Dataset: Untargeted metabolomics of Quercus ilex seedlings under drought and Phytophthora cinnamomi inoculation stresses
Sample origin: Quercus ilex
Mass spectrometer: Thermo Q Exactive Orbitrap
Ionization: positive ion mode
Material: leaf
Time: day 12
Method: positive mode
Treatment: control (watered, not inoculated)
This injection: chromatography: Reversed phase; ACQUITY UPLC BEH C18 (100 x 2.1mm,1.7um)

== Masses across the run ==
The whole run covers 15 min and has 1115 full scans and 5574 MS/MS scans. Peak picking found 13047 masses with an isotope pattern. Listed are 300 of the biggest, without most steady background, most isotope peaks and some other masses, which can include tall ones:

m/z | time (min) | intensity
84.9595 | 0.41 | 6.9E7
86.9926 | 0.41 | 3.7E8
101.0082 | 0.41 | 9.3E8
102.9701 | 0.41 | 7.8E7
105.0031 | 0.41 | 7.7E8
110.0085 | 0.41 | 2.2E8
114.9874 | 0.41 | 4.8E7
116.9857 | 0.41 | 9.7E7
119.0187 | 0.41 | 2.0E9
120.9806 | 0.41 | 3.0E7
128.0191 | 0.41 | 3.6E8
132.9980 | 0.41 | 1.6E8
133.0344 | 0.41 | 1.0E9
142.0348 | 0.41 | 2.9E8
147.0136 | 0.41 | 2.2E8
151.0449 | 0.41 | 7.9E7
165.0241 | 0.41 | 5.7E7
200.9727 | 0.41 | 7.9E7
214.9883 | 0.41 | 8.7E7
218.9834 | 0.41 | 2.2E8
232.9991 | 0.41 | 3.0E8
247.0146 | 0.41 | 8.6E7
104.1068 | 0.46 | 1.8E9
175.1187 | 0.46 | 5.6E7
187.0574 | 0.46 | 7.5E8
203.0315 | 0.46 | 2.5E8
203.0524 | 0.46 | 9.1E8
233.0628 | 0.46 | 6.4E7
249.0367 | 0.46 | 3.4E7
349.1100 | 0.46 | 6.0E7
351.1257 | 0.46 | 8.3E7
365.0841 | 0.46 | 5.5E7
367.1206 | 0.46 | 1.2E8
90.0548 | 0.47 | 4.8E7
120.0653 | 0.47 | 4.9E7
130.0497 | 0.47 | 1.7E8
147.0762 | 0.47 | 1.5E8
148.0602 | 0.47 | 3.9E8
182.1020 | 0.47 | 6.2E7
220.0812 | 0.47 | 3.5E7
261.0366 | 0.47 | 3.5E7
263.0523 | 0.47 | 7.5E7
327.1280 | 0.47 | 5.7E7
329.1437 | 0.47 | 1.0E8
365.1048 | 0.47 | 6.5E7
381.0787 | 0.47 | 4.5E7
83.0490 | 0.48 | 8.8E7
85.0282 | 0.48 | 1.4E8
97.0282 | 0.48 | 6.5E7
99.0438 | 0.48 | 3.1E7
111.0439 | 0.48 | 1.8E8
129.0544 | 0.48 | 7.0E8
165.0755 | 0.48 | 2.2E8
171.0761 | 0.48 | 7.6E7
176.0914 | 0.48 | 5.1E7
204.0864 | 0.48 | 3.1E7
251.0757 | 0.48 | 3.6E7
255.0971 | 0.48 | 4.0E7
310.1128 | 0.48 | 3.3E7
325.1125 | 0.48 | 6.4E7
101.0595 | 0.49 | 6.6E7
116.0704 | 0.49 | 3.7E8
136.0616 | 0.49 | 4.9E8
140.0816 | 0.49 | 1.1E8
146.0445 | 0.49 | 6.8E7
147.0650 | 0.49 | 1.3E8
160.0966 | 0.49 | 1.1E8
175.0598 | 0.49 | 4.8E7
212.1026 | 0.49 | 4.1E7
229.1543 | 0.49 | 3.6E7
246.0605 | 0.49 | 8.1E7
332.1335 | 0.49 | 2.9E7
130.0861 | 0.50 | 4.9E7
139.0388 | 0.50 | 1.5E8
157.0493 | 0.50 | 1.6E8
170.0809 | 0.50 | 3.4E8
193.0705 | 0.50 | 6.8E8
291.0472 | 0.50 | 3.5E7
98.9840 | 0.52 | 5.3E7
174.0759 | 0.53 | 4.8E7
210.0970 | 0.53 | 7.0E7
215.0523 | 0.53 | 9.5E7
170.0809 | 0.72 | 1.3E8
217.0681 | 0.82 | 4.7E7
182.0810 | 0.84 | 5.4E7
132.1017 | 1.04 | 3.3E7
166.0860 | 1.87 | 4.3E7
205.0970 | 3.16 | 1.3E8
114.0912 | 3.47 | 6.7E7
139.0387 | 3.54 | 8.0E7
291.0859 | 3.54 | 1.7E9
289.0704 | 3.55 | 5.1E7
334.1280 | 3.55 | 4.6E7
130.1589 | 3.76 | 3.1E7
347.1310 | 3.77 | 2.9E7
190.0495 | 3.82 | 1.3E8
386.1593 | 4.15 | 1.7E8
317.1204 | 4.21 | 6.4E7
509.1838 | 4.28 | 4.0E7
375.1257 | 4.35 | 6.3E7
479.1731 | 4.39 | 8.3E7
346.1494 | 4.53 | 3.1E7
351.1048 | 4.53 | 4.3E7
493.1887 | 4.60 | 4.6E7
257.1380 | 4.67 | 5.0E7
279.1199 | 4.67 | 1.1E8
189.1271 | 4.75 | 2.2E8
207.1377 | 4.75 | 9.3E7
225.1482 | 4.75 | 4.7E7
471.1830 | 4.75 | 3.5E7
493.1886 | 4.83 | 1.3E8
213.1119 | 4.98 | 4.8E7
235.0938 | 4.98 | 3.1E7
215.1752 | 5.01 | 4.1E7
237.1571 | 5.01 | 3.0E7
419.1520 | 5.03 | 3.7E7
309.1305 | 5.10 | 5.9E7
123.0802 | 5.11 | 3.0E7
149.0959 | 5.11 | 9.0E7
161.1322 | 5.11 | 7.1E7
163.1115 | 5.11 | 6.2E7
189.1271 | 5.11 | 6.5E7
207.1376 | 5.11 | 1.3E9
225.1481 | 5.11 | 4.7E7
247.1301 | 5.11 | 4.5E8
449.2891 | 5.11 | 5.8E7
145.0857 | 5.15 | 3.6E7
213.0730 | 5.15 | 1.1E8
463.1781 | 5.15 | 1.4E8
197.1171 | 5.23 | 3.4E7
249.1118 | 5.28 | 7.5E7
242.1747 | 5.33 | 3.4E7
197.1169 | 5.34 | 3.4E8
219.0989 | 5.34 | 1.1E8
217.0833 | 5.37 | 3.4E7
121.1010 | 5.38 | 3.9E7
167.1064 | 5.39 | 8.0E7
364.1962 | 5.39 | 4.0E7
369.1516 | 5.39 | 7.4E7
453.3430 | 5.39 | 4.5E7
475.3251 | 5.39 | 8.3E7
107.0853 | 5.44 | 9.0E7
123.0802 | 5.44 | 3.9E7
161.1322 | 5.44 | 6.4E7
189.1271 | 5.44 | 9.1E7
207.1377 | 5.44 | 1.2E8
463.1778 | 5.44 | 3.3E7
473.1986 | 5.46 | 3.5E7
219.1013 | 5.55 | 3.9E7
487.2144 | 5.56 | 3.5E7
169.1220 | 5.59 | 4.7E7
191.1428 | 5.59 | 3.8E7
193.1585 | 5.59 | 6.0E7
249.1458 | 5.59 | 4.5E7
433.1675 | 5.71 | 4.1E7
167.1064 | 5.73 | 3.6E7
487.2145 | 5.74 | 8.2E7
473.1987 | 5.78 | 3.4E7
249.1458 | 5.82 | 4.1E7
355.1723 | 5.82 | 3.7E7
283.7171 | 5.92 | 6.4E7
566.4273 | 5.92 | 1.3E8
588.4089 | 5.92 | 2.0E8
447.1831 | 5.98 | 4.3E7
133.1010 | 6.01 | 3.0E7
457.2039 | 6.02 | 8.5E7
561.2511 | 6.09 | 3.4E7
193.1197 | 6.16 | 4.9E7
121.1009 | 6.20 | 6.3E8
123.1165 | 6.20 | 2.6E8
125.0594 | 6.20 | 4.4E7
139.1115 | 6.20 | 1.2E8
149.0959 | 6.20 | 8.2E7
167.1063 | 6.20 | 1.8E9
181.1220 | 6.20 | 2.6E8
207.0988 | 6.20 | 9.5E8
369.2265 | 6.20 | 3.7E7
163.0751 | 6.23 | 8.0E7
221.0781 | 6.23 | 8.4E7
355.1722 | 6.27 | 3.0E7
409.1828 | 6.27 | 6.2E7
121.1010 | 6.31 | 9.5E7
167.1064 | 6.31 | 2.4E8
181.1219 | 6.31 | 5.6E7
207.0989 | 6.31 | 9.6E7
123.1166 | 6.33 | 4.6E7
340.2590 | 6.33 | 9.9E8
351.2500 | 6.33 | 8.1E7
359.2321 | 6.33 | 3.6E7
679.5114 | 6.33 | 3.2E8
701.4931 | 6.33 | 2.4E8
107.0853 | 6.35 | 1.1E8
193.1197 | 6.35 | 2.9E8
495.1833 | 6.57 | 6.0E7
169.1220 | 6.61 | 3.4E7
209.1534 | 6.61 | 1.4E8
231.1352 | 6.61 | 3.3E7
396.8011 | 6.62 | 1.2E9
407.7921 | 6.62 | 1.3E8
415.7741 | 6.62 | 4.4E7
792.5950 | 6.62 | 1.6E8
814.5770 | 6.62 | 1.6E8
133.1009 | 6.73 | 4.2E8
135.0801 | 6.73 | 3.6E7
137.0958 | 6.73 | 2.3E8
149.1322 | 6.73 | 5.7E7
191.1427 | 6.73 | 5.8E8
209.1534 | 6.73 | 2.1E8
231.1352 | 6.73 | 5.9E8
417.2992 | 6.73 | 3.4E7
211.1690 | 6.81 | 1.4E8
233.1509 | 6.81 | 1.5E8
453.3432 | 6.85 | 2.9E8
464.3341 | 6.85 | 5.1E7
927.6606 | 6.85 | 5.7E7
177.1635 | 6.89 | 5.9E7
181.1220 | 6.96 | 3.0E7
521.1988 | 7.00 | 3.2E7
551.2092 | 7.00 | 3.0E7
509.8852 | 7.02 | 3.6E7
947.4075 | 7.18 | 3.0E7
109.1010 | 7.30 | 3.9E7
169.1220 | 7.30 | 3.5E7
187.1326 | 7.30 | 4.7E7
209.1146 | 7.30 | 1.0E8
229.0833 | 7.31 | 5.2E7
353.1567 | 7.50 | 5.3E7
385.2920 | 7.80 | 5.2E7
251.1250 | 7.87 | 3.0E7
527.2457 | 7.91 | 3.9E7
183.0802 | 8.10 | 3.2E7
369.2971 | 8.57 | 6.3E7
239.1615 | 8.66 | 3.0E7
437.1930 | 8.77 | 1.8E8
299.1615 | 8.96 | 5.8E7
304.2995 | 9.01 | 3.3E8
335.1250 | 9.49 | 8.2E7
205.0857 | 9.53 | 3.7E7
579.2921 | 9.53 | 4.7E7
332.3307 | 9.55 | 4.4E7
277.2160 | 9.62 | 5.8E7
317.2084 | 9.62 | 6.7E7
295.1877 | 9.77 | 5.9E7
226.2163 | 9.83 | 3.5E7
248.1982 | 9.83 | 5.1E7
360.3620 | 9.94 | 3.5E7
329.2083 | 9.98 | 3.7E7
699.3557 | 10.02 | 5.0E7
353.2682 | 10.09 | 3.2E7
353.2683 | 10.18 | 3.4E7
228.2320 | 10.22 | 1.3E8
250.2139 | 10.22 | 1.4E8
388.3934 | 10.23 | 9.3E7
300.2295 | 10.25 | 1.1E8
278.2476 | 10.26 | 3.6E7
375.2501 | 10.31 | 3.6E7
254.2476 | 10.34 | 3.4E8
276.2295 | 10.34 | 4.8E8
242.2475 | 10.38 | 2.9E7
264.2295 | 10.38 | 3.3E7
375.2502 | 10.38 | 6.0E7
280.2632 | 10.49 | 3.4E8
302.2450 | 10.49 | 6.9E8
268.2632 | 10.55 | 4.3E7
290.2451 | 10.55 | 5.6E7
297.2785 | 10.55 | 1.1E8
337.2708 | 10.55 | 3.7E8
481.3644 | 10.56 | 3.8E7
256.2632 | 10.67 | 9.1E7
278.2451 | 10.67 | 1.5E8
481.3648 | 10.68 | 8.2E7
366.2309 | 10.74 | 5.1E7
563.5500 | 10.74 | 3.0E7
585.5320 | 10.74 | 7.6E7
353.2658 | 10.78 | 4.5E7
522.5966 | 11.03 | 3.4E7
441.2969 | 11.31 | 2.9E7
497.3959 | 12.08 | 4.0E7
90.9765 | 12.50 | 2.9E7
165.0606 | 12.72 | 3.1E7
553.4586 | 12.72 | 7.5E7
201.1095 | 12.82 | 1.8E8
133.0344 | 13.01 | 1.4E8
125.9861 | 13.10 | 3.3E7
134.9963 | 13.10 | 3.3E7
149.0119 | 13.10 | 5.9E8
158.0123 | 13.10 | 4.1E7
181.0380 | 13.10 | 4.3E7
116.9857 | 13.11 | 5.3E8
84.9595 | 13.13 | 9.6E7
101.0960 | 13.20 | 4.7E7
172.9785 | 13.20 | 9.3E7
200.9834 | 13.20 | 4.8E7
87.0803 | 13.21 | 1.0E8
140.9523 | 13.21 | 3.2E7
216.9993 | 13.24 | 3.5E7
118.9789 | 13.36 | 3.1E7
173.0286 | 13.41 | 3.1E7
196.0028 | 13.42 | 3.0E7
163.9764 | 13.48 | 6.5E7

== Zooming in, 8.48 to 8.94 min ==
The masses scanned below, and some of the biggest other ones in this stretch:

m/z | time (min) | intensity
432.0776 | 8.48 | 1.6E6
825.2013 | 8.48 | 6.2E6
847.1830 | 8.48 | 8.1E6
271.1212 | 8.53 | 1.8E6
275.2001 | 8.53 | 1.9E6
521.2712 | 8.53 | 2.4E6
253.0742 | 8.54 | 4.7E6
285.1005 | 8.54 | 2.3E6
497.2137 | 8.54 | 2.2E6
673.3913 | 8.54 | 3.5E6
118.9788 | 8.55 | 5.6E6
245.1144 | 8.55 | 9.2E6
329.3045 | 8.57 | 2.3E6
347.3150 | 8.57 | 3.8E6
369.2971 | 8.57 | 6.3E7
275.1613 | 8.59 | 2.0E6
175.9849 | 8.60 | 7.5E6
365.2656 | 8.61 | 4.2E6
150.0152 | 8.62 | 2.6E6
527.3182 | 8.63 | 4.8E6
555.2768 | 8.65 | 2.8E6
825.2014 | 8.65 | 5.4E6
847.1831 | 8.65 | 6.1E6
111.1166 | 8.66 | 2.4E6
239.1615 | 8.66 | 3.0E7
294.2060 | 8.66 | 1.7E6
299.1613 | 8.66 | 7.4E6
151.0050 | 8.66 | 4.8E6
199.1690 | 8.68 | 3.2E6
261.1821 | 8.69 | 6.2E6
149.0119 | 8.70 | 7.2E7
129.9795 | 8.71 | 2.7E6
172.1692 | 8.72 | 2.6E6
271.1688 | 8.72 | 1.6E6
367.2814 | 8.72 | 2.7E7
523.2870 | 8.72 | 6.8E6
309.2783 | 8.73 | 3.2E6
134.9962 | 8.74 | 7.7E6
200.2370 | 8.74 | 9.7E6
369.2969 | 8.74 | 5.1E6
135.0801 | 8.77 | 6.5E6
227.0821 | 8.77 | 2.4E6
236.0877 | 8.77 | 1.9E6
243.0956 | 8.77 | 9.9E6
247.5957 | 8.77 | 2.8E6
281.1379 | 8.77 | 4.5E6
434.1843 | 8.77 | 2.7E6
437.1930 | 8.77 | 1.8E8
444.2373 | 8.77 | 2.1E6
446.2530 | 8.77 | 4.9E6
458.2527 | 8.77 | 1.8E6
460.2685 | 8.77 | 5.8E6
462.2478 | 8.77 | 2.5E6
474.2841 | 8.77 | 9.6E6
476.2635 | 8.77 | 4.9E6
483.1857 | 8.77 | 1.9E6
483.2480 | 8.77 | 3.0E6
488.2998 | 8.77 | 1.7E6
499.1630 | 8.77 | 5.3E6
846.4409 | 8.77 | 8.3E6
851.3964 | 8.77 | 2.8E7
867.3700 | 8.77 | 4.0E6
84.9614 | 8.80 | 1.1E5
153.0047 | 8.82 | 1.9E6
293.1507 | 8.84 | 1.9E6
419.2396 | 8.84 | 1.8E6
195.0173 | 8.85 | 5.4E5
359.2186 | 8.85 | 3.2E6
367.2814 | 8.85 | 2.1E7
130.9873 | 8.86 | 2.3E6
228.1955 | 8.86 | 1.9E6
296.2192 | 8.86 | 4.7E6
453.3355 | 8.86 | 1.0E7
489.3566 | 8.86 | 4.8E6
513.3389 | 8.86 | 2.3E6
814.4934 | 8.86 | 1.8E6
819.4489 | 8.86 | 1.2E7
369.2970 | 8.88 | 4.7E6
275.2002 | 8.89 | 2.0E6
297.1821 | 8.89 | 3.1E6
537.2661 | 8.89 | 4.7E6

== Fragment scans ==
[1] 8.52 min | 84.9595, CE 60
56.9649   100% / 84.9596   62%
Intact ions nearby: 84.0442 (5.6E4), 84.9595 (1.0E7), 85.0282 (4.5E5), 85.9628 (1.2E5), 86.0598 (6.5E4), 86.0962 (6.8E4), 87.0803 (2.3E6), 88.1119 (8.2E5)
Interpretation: Reads as inorganic or metal-containing ion. (p = 0.80)

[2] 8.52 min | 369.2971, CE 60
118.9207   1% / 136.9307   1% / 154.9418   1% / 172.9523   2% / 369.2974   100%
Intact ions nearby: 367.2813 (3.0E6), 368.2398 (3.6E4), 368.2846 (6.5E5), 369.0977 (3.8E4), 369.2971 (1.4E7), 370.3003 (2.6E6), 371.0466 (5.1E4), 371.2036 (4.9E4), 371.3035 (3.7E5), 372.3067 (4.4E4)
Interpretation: Best ion formula, uncertain: C20H42NaO4+. Another ion of the same compound would help confirm this.

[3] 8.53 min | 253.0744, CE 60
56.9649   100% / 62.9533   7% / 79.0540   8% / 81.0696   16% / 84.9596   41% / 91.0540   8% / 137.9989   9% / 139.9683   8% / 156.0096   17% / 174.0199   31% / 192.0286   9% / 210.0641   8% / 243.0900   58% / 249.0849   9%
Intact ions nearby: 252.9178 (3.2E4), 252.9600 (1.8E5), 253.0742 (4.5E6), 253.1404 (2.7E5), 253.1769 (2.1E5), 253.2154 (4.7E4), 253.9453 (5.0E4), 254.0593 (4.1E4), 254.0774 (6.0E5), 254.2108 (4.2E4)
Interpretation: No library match. No confident formula. Small ions: 91.0540 C7H7+, 81.0696 C6H9+, 79.0540 C6H7+.

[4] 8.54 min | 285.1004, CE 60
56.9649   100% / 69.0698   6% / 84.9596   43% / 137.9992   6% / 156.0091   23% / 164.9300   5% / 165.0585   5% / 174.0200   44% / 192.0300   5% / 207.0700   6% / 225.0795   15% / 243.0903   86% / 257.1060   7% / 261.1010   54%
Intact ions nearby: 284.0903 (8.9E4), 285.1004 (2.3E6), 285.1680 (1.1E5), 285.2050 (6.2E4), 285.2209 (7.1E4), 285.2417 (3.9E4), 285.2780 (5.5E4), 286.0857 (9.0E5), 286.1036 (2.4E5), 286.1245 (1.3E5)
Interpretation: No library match. No confident formula. Precursor loses C2H2O to 243.0903, C2H4O2 to 225.0795. Small ions: 69.0698 C5H9+.

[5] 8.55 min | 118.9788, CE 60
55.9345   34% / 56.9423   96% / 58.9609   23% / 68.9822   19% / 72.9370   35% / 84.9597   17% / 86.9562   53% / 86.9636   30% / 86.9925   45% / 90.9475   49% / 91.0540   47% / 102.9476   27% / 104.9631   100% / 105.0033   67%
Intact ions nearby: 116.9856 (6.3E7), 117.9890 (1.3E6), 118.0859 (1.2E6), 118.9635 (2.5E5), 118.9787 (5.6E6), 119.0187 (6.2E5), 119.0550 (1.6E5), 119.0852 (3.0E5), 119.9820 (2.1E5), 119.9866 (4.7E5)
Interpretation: Reads as inorganic or metal-containing ion. (p = 0.80)

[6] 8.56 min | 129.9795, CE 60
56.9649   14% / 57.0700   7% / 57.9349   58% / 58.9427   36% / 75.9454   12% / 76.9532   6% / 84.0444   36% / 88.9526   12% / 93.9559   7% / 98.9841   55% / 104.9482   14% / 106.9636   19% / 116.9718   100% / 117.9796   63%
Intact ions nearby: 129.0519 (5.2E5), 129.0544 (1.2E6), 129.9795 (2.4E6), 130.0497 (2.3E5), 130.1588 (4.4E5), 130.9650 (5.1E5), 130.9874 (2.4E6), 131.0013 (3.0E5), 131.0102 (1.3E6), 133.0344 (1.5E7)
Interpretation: Reads as inorganic or metal-containing ion. (p = 0.80)

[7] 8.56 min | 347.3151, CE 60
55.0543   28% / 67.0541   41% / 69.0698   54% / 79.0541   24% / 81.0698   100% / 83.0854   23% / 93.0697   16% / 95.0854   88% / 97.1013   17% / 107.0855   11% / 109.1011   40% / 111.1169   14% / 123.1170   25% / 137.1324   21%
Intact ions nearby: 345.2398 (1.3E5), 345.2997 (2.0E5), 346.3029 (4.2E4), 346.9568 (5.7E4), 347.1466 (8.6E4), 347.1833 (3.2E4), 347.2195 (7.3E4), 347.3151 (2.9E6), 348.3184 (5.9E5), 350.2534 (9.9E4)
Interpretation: Likely formula C20H42O4 ([M+H]+, ion C20H43O4+). (p = 0.91).
Peaks: 137.1324 C10H17+; 123.1170 C9H15+; 111.1169 C8H15+; 109.1011 C8H13+; 107.0855 C8H11+; 97.1013 C7H13+; 95.0854 C7H11+; 93.0697 C7H9+; 83.0854 C6H11+; 81.0698 C6H9+; 79.0541 C6H7+; 69.0698 C5H9+; 67.0541 C5H7+; 55.0543 C4H7+

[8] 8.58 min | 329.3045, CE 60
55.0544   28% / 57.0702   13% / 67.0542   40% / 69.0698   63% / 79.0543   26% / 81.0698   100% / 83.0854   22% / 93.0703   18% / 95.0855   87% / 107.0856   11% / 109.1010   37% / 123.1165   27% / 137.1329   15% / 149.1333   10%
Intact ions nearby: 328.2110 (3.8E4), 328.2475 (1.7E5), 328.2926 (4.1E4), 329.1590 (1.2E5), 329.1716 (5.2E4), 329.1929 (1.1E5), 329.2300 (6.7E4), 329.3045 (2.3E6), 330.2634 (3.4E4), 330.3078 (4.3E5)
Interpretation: Comes out with scan 7, and the two masses fit one molecule, C20H42O4, as [M+H]+ there and [M+H-H2O]+ here. The ion is then C20H41O3+.
Peaks: 149.1333 C11H17+; 137.1329 C10H17+; 123.1165 C9H15+; 109.1010 C8H13+; 107.0856 C8H11+; 95.0855 C7H11+; 93.0703 C7H9+; 83.0854 C6H11+; 81.0698 C6H9+; 79.0543 C6H7+; 69.0698 C5H9+; 67.0542 C5H7+; 57.0702 C4H9+; 55.0544 C4H7+

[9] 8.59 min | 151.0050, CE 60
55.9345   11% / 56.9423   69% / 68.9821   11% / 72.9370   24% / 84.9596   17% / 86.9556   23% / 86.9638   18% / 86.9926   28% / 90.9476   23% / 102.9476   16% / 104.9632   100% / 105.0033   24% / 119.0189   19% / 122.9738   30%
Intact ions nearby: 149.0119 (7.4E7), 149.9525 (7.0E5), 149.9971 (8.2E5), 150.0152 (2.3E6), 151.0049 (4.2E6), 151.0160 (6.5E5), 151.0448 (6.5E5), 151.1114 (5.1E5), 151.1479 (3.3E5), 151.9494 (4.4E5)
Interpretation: Reads as inorganic or metal-containing ion. (p = 0.80)

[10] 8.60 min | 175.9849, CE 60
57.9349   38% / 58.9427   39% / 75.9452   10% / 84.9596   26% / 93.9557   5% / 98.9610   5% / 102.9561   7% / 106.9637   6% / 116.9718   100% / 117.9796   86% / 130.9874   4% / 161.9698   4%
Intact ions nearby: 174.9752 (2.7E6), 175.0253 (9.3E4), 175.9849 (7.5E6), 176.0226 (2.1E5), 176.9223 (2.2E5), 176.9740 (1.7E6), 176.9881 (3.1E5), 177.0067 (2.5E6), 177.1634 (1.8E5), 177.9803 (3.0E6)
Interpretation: Reads as inorganic or metal-containing ion. (p = 0.80)

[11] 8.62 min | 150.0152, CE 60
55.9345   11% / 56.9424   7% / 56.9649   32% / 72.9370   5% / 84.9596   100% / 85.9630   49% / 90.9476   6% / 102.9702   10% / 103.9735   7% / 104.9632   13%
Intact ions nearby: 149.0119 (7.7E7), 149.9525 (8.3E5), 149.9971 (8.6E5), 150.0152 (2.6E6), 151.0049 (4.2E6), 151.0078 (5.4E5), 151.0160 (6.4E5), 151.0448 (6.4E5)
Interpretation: Reads as inorganic or metal-containing ion. (p = 0.80)

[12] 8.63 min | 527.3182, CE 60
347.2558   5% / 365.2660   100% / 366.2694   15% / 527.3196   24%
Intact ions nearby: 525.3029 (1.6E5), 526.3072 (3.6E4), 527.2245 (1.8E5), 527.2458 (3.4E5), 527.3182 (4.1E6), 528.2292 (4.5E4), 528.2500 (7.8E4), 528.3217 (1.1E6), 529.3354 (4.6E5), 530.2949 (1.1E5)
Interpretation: Likely formula C26H48O9 ([M+Na]+, ion C26H48NaO9+). (p = 0.96).
Peaks: 527.3196 C26H48NaO9+ precursor; 365.2660 C20H38NaO4+; 347.2558 C20H36NaO3+

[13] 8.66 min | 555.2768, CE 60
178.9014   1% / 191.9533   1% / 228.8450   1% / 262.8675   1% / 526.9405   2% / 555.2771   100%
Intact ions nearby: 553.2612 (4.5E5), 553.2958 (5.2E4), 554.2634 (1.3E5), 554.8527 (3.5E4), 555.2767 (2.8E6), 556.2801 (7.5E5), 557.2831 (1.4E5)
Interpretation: Best ion formula, uncertain: C26H44NaO11+. A better scan would help confirm this.

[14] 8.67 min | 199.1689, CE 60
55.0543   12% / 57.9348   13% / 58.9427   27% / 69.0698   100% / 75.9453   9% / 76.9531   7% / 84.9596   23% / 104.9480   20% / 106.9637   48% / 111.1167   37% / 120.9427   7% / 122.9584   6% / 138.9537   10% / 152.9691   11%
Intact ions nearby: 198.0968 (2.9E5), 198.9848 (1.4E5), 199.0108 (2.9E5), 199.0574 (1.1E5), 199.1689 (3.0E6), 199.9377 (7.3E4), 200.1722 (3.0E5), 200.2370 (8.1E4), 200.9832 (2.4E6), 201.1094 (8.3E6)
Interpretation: Composition C12H23O2+; not identified further. (p = 1.00).
Peaks: 111.1167 C8H15+ loss of C4H8O2; 69.0698 C5H9+; 55.0543 C4H7+

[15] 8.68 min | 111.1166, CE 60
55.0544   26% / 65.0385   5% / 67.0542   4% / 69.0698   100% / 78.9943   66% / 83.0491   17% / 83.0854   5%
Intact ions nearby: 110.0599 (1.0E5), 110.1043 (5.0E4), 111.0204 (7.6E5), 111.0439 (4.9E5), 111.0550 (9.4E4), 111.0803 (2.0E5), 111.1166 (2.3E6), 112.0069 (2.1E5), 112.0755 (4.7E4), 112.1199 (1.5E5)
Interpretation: Appears at about the same time as scan 14, which has this ion among its fragments, so it may be a piece broken off in the ion source. Without that clue: Composition C8H15+; not identified further. (p = 1.00).
Peaks: 83.0854 C6H11+ loss of C2H4; 69.0698 C5H9+ loss of C3H6; 67.0542 C5H7+ loss of C3H8; 55.0544 C4H7+ loss of C4H8
Ranked candidates for C8H16O [M+H-H2O]+: Octanal, CCCCCCCC=O, p=14%; 1-Octen-3-ol, C=CC(O)CCCCC, p=6%; 2-Octen-4-ol, CC=CC(O)CCCC, p=5%; 3-Octen-2-ol, CCCCC=CC(C)O, p=4%; not listed, p=71%

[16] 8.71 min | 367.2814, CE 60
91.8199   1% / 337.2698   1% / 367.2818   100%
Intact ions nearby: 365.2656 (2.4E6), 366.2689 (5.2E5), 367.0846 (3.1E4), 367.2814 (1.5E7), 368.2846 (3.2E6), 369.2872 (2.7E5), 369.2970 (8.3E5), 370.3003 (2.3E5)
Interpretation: Best ion formula, uncertain: C20H40NaO4+. A better scan would help confirm this.

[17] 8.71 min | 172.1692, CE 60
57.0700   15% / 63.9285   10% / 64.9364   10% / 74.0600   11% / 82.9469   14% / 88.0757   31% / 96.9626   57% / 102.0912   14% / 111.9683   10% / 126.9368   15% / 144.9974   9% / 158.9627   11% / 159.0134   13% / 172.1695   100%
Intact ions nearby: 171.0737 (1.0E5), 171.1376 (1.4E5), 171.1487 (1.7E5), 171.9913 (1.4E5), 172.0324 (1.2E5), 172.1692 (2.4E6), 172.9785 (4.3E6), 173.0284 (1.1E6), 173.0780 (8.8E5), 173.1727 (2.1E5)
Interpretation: Composition C10H22NO+; not identified further.

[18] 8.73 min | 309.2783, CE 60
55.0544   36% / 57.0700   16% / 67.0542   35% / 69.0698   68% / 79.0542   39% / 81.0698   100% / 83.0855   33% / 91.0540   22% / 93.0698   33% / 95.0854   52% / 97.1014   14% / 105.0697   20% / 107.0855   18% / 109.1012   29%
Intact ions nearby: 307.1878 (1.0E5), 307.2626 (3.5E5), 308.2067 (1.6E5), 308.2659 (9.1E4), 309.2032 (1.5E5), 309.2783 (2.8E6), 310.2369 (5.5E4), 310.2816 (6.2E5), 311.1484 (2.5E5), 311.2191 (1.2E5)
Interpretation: Composition C20H37O2+; not identified further. (p = 1.00).
Peaks: 109.1012 C8H13+; 107.0855 C8H11+; 105.0697 C8H9+; 97.1014 C7H13+; 95.0854 C7H11+; 93.0698 C7H9+; 91.0540 C7H7+; 83.0855 C6H11+; 81.0698 C6H9+; 79.0542 C6H7+; 69.0698 C5H9+; 67.0542 C5H7+; 57.0700 C4H9+; 55.0544 C4H7+

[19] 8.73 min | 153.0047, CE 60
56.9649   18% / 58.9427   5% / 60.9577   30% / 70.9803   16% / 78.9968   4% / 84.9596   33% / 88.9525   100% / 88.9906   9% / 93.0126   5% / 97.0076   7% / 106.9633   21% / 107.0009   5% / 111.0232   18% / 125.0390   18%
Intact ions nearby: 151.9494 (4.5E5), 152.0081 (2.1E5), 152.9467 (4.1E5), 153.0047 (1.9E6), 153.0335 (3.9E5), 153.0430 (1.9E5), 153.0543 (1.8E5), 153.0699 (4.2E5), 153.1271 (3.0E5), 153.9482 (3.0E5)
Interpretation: Reads as inorganic or metal-containing ion. A better scan would help confirm this. (p = 0.78) The spectrum may be mixed.

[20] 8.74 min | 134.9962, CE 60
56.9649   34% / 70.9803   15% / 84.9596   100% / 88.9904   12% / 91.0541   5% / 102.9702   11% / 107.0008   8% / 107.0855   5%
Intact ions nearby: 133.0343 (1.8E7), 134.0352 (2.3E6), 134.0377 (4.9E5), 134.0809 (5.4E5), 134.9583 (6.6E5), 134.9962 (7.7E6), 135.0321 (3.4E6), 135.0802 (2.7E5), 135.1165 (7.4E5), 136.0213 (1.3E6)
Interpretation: Probably not a sample metabolite as such: calcium adduct ion, CaC2H7O4+. (p = 0.78)

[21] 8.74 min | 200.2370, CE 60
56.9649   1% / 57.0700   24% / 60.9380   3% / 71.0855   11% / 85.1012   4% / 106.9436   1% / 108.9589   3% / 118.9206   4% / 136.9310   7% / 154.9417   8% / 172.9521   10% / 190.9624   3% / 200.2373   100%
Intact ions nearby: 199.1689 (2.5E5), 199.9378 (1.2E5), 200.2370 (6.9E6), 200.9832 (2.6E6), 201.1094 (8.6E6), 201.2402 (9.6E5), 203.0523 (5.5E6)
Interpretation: Composition C13H30N+; not identified further. (p = 1.00).
Peaks: 200.2373 C13H30N+ precursor; 85.1012 C6H13+; 71.0855 C5H11+; 57.0700 C4H9+

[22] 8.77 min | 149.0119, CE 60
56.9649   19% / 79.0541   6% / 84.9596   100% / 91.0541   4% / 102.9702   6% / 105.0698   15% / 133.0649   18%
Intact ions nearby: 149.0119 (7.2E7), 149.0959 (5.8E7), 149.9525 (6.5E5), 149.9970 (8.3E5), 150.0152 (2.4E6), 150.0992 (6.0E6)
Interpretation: Probably not a sample metabolite as such: calcium adduct ion, CaC3H9O4+. (p = 0.96)

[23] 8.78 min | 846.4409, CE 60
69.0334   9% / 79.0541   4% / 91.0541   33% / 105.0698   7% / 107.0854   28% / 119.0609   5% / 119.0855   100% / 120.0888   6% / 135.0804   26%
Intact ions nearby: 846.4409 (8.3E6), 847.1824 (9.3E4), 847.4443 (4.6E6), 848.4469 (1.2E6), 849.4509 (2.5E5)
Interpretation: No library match. No confident formula. Small ions: 135.0804 C9H11O+, 119.0855 C9H11+, 107.0854 C8H11+, 105.0698 C8H9+, 91.0541 C7H7+, 69.0334 C4H5O+. Commonly read as 91.0541 (benzyl or tropylium), though other structures fit.

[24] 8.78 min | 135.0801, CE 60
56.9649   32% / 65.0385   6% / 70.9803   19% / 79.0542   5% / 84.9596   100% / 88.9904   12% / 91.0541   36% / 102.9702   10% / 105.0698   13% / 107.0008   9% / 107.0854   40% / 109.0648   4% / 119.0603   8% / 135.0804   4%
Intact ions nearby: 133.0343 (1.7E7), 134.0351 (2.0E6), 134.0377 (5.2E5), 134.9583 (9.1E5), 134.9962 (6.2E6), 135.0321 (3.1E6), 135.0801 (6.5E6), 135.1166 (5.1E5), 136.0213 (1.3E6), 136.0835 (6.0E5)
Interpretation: Composition C9H11O+; not identified further. May be an in-source fragment. Some main peaks are unassigned, so the spectrum may be mixed. The spectrum may be mixed.

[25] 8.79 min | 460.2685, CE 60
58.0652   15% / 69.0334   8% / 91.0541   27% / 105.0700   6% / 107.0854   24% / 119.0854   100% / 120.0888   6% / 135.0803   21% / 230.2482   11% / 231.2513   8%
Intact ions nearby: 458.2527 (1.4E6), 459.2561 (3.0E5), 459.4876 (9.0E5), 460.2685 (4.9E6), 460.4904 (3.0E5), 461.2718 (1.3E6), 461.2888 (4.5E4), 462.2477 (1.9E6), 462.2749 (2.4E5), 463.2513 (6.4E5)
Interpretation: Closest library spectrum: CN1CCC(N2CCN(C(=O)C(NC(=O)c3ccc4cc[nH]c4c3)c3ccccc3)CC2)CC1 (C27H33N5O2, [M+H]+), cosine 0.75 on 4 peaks; too weak to name it. Ranked ion formulas (unconfirmed): C26H38NO6+ 0.86. Under C26H38NO6+: fragment formulas: 230.2482 C14H32NO+, 135.0803 C9H11O+, 119.0854 C9H11+, 107.0854 C8H11+, 105.0700 C8H9+, 91.0541 C7H7+, 69.0334 C4H5O+, 58.0652 C3H8N+.

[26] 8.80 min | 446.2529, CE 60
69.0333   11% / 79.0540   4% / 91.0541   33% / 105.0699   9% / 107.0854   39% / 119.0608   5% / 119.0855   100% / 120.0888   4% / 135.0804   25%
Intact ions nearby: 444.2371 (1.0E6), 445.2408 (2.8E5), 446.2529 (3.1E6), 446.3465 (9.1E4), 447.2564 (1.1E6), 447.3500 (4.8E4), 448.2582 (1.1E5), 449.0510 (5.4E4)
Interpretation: Likely formula C25H32O6 ([M+NH4]+, ion C25H36NO6+). (p = 0.86).
Peaks: 135.0804 C9H11O+; 119.0855 C9H11+; 107.0854 C8H11+; 105.0699 C8H9+; 91.0541 C7H7+; 79.0540 C6H7+; 69.0333 C4H5O+
Ranked candidates for C25H32O6 [M+NH4]+: Cc1ccc(C2OC(C(O)CO)C3OC(c4ccc(C)c(C)c4)OC(C)C3O2)cc1C, p=13%; Cc1ccc(C2OC3COC(c4ccc(C(C)C)cc4)OC3C(C(O)CO)O2)cc1C, p=9%; Cc1ccc(C2OCC3OC(c4ccc(C(C)C)cc4)OC(C(O)CO)C3O2)cc1C, p=5%; not listed, p=73%

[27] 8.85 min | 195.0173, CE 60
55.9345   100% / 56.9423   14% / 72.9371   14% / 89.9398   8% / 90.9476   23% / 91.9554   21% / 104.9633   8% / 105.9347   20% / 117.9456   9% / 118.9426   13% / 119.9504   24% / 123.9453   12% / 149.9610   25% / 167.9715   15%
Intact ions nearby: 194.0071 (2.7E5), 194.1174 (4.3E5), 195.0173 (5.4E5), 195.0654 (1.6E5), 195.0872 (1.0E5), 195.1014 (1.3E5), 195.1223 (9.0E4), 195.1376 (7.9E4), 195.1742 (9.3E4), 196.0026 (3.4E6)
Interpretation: Reads as inorganic or metal-containing ion. (p = 0.80) The spectrum may be mixed.

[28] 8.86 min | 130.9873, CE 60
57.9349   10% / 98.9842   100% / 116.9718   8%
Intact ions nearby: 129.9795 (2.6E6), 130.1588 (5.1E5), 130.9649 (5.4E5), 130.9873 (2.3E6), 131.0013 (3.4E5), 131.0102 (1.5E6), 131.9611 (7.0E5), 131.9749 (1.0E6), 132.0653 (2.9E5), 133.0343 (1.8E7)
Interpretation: Reads as inorganic or metal-containing ion. (p = 0.80) The spectrum may be mixed.

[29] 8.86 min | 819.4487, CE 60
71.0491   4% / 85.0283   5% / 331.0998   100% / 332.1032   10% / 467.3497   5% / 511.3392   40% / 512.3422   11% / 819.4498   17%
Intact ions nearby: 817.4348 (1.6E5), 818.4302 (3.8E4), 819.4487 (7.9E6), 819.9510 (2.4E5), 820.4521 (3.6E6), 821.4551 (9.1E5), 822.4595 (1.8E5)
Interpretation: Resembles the [M+Na]+ spectrum of Glucopyranose, 1-O-[(2alpha,3beta,5xi,9xi,18xi,19alpha)-2,3,19-trihydroxy-28-oxoolean-12-en-28-yl]- (CC1(C)CCC2(C(=O)OC3OC(CO)C(O)C(O)C3O)CCC3(C)C(=CCC4C5(C)CC(O)C(O)C(C)(C)C5CCC43C)C2C1O, m/z 673.3922); the precursor differs by +C6H10O4. 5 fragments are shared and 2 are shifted. Formula C42H68O14, [M+Na]+. The link is tentative.
Peaks: 819.4498 C42H68NaO14+ precursor; 511.3392 C30H48NaO5+; 467.3497 C29H48NaO3+; 331.0998 C12H20NaO9+; 85.0283 C4H5O2+; 71.0491 C4H7O+

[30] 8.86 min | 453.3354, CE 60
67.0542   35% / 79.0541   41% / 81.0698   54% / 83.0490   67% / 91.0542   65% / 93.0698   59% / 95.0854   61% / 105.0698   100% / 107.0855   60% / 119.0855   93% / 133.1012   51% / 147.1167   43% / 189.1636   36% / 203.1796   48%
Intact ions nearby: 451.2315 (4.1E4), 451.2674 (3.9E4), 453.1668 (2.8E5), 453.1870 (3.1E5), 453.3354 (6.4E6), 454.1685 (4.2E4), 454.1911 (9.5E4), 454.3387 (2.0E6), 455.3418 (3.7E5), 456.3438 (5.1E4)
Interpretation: Composition C30H45O3+; not identified further. (p = 1.00). Likely class: Prenol lipids.
Peaks: 203.1796 C15H23+; 189.1636 C14H21+; 147.1167 C11H15+; 133.1012 C10H13+; 119.0855 C9H11+; 107.0855 C8H11+; 105.0698 C8H9+; 95.0854 C7H11+; 93.0698 C7H9+; 91.0542 C7H7+; 83.0490 C5H7O+; 81.0698 C6H9+; 79.0541 C6H7+; 67.0542 C5H7+

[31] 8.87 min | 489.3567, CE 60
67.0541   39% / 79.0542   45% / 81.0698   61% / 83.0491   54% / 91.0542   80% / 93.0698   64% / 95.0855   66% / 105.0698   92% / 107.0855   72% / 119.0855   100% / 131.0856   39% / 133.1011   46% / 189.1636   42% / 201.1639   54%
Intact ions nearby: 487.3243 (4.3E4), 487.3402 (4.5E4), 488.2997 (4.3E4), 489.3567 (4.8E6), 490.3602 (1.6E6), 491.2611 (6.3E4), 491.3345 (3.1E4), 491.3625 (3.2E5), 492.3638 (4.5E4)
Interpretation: Composition C30H49O5+; not identified further. (p = 1.00).
Peaks: 201.1639 C15H21+; 189.1636 C14H21+; 133.1011 C10H13+; 131.0856 C10H11+; 119.0855 C9H11+; 107.0855 C8H11+; 105.0698 C8H9+; 95.0855 C7H11+; 93.0698 C7H9+; 91.0542 C7H7+; 83.0491 C5H7O+; 81.0698 C6H9+; 79.0542 C6H7+; 67.0541 C5H7+

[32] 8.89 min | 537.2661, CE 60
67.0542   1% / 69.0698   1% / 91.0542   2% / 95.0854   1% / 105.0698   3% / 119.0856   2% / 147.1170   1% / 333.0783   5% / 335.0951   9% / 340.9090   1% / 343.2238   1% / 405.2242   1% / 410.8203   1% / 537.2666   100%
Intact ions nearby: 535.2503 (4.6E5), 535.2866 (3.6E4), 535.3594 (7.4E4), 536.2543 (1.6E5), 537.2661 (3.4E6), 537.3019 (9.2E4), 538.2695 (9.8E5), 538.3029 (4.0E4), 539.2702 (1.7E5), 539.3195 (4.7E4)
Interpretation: Likely formula C26H42O10 ([M+Na]+, ion C26H42NaO10+). (p = 0.93).
Peaks: 537.2666 C26H42NaO10+ precursor; 405.2242 C21H34NaO6+; 343.2238 C20H32NaO3+; 335.0951 C11H20NaO10+; 333.0783 C11H18NaO10+; 147.1170 C11H15+; 119.0856 C9H11+; 105.0698 C8H9+; 95.0854 C7H11+; 91.0542 C7H7+; 69.0698 C5H9+; 67.0542 C5H7+

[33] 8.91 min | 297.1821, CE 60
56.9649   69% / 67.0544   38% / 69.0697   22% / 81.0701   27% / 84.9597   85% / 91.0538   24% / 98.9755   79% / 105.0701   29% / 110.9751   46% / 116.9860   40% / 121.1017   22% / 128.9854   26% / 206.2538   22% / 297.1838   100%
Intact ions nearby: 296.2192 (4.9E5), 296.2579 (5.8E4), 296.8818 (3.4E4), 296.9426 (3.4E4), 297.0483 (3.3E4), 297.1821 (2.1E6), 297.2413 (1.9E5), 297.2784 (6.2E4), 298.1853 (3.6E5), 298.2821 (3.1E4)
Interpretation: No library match. No confident formula. Small ions: 105.0701 C8H9+, 91.0538 C7H7+, 81.0701 C6H9+, 69.0697 C5H9+, 67.0544 C5H7+. Commonly read as 91.0538 (benzyl or tropylium), though other structures fit.

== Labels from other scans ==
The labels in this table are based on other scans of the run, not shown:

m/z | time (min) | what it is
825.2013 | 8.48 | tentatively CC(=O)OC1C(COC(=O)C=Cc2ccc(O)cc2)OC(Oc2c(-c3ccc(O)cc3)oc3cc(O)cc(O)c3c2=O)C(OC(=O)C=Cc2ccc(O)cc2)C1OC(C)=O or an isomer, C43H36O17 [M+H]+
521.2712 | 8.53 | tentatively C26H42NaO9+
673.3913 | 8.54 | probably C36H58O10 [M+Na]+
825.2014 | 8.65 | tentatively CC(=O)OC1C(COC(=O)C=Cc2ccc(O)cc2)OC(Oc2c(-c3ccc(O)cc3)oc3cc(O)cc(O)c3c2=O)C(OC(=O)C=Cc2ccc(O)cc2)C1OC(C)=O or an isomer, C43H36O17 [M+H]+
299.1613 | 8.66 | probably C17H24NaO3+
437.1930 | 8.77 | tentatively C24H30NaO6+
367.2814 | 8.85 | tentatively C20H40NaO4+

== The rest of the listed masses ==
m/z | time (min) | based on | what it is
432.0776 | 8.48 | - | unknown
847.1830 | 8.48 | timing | probably [M+Na]+ of the molecule that gives 825.2013 (C43H36O17)
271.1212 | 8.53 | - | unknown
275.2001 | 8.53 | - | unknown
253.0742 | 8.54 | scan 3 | unknown
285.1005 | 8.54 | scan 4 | unknown
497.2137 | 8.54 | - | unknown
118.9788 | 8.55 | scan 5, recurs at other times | probably an inorganic or metal-containing ion (perhaps background, or a peak's tail)
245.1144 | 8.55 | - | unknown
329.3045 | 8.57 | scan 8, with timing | probably [M+H-H2O]+ of the molecule that gives 347.3150 (C20H42O4)
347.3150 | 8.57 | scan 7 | probably C20H42O4 [M+H]+
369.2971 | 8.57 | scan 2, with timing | probably [M+Na]+ of the molecule that gives 347.3150 (C20H42O4)
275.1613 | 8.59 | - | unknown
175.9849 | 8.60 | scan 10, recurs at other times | probably an inorganic or metal-containing ion (perhaps background, or a peak's tail)
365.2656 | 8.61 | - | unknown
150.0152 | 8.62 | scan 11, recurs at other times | probably an inorganic or metal-containing ion (perhaps background, or a peak's tail)
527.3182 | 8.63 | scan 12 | probably C26H48O9 [M+Na]+
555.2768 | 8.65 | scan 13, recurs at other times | tentatively C26H44NaO11+ (perhaps background, or a peak's tail)
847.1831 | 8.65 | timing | probably [M+Na]+ of the molecule that gives 825.2014 (C43H36O17)
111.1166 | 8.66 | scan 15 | C8H15+
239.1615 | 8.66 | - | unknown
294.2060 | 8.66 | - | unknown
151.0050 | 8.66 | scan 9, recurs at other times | probably an inorganic or metal-containing ion (perhaps background, or a peak's tail)
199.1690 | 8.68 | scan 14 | C12H23O2+
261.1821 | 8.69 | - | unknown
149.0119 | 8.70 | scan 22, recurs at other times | probably a calcium adduct ion (perhaps background, or a peak's tail)
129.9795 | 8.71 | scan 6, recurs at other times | probably an inorganic or metal-containing ion (perhaps background, or a peak's tail)
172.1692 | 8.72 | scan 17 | probably C10H22NO+
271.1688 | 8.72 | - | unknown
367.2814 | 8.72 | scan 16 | tentatively C20H40NaO4+
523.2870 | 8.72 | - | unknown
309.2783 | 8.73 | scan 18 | C20H37O2+
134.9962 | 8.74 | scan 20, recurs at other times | probably a calcium adduct ion (perhaps background, or a peak's tail)
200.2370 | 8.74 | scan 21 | C13H30N+
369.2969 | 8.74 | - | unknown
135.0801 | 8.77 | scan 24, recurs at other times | probably C9H11O+ (the spectrum may be mixed) (perhaps background, or a peak's tail)
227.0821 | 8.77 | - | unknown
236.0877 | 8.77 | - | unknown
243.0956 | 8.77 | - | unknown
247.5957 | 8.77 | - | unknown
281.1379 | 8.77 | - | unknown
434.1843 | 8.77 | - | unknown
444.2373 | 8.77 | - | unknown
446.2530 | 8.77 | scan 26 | probably C25H32O6 [M+NH4]+
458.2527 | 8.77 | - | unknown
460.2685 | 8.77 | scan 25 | unknown
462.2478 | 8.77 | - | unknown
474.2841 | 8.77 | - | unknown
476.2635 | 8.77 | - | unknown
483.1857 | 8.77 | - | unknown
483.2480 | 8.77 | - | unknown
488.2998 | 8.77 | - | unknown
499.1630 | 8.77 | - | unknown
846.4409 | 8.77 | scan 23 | unknown
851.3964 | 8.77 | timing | probably [2M+Na]+ of the molecule that gives 437.1930 (tentatively C24H30O6)
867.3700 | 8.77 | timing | probably [2M+K]+ of the molecule that gives 437.1930 (tentatively C24H30O6)
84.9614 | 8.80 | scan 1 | probably an inorganic or metal-containing ion
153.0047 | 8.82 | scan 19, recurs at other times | probably an inorganic or metal-containing ion (perhaps background, or a peak's tail)
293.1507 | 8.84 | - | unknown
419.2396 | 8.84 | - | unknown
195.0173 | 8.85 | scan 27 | probably an inorganic or metal-containing ion
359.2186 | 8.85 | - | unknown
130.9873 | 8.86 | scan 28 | probably an inorganic or metal-containing ion
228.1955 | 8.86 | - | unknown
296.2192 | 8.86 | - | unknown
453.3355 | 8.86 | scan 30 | C30H45O3+
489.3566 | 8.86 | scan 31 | C30H49O5+
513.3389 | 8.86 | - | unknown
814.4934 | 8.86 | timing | probably [M+NH4]+ of the molecule that gives 819.4489 (C42H68O14)
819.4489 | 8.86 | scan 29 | probably C42H68O14 [M+Na]+
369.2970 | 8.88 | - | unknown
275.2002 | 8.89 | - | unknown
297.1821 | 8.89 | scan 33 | unknown
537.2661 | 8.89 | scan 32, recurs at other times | probably C26H42O10 [M+Na]+ (perhaps background, or a peak's tail)

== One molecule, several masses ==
- At 8.48 min, 2 masses probably come from one molecule, tentatively CC(=O)OC1C(COC(=O)C=Cc2ccc(O)cc2)OC(Oc2c(-c3ccc(O)cc3)oc3cc(O)cc(O)c3c2=O)C(OC(=O)C=Cc2ccc(O)cc2)C1OC(C)=O or an isomer (C43H36O17): 825.2013 [M+H]+ and 847.1830 [M+Na]+.
- At 8.57 min, 3 masses probably come from one molecule, C20H42O4: 347.3150 [M+H]+, 369.2971 [M+Na]+ and 329.3045 [M+H-H2O]+.
- At 8.65 min, 2 masses probably come from one molecule, tentatively CC(=O)OC1C(COC(=O)C=Cc2ccc(O)cc2)OC(Oc2c(-c3ccc(O)cc3)oc3cc(O)cc(O)c3c2=O)C(OC(=O)C=Cc2ccc(O)cc2)C1OC(C)=O or an isomer (C43H36O17): 825.2014 [M+H]+ and 847.1831 [M+Na]+.
- At 8.77 min, 3 masses probably come from one molecule, C24H30O6: 437.1930 [M+Na]+, 851.3964 [2M+Na]+ and 867.3700 [2M+K]+.
- At 8.86 min, 2 masses probably come from one molecule, C42H68O14: 819.4489 [M+Na]+ and 814.4934 [M+NH4]+.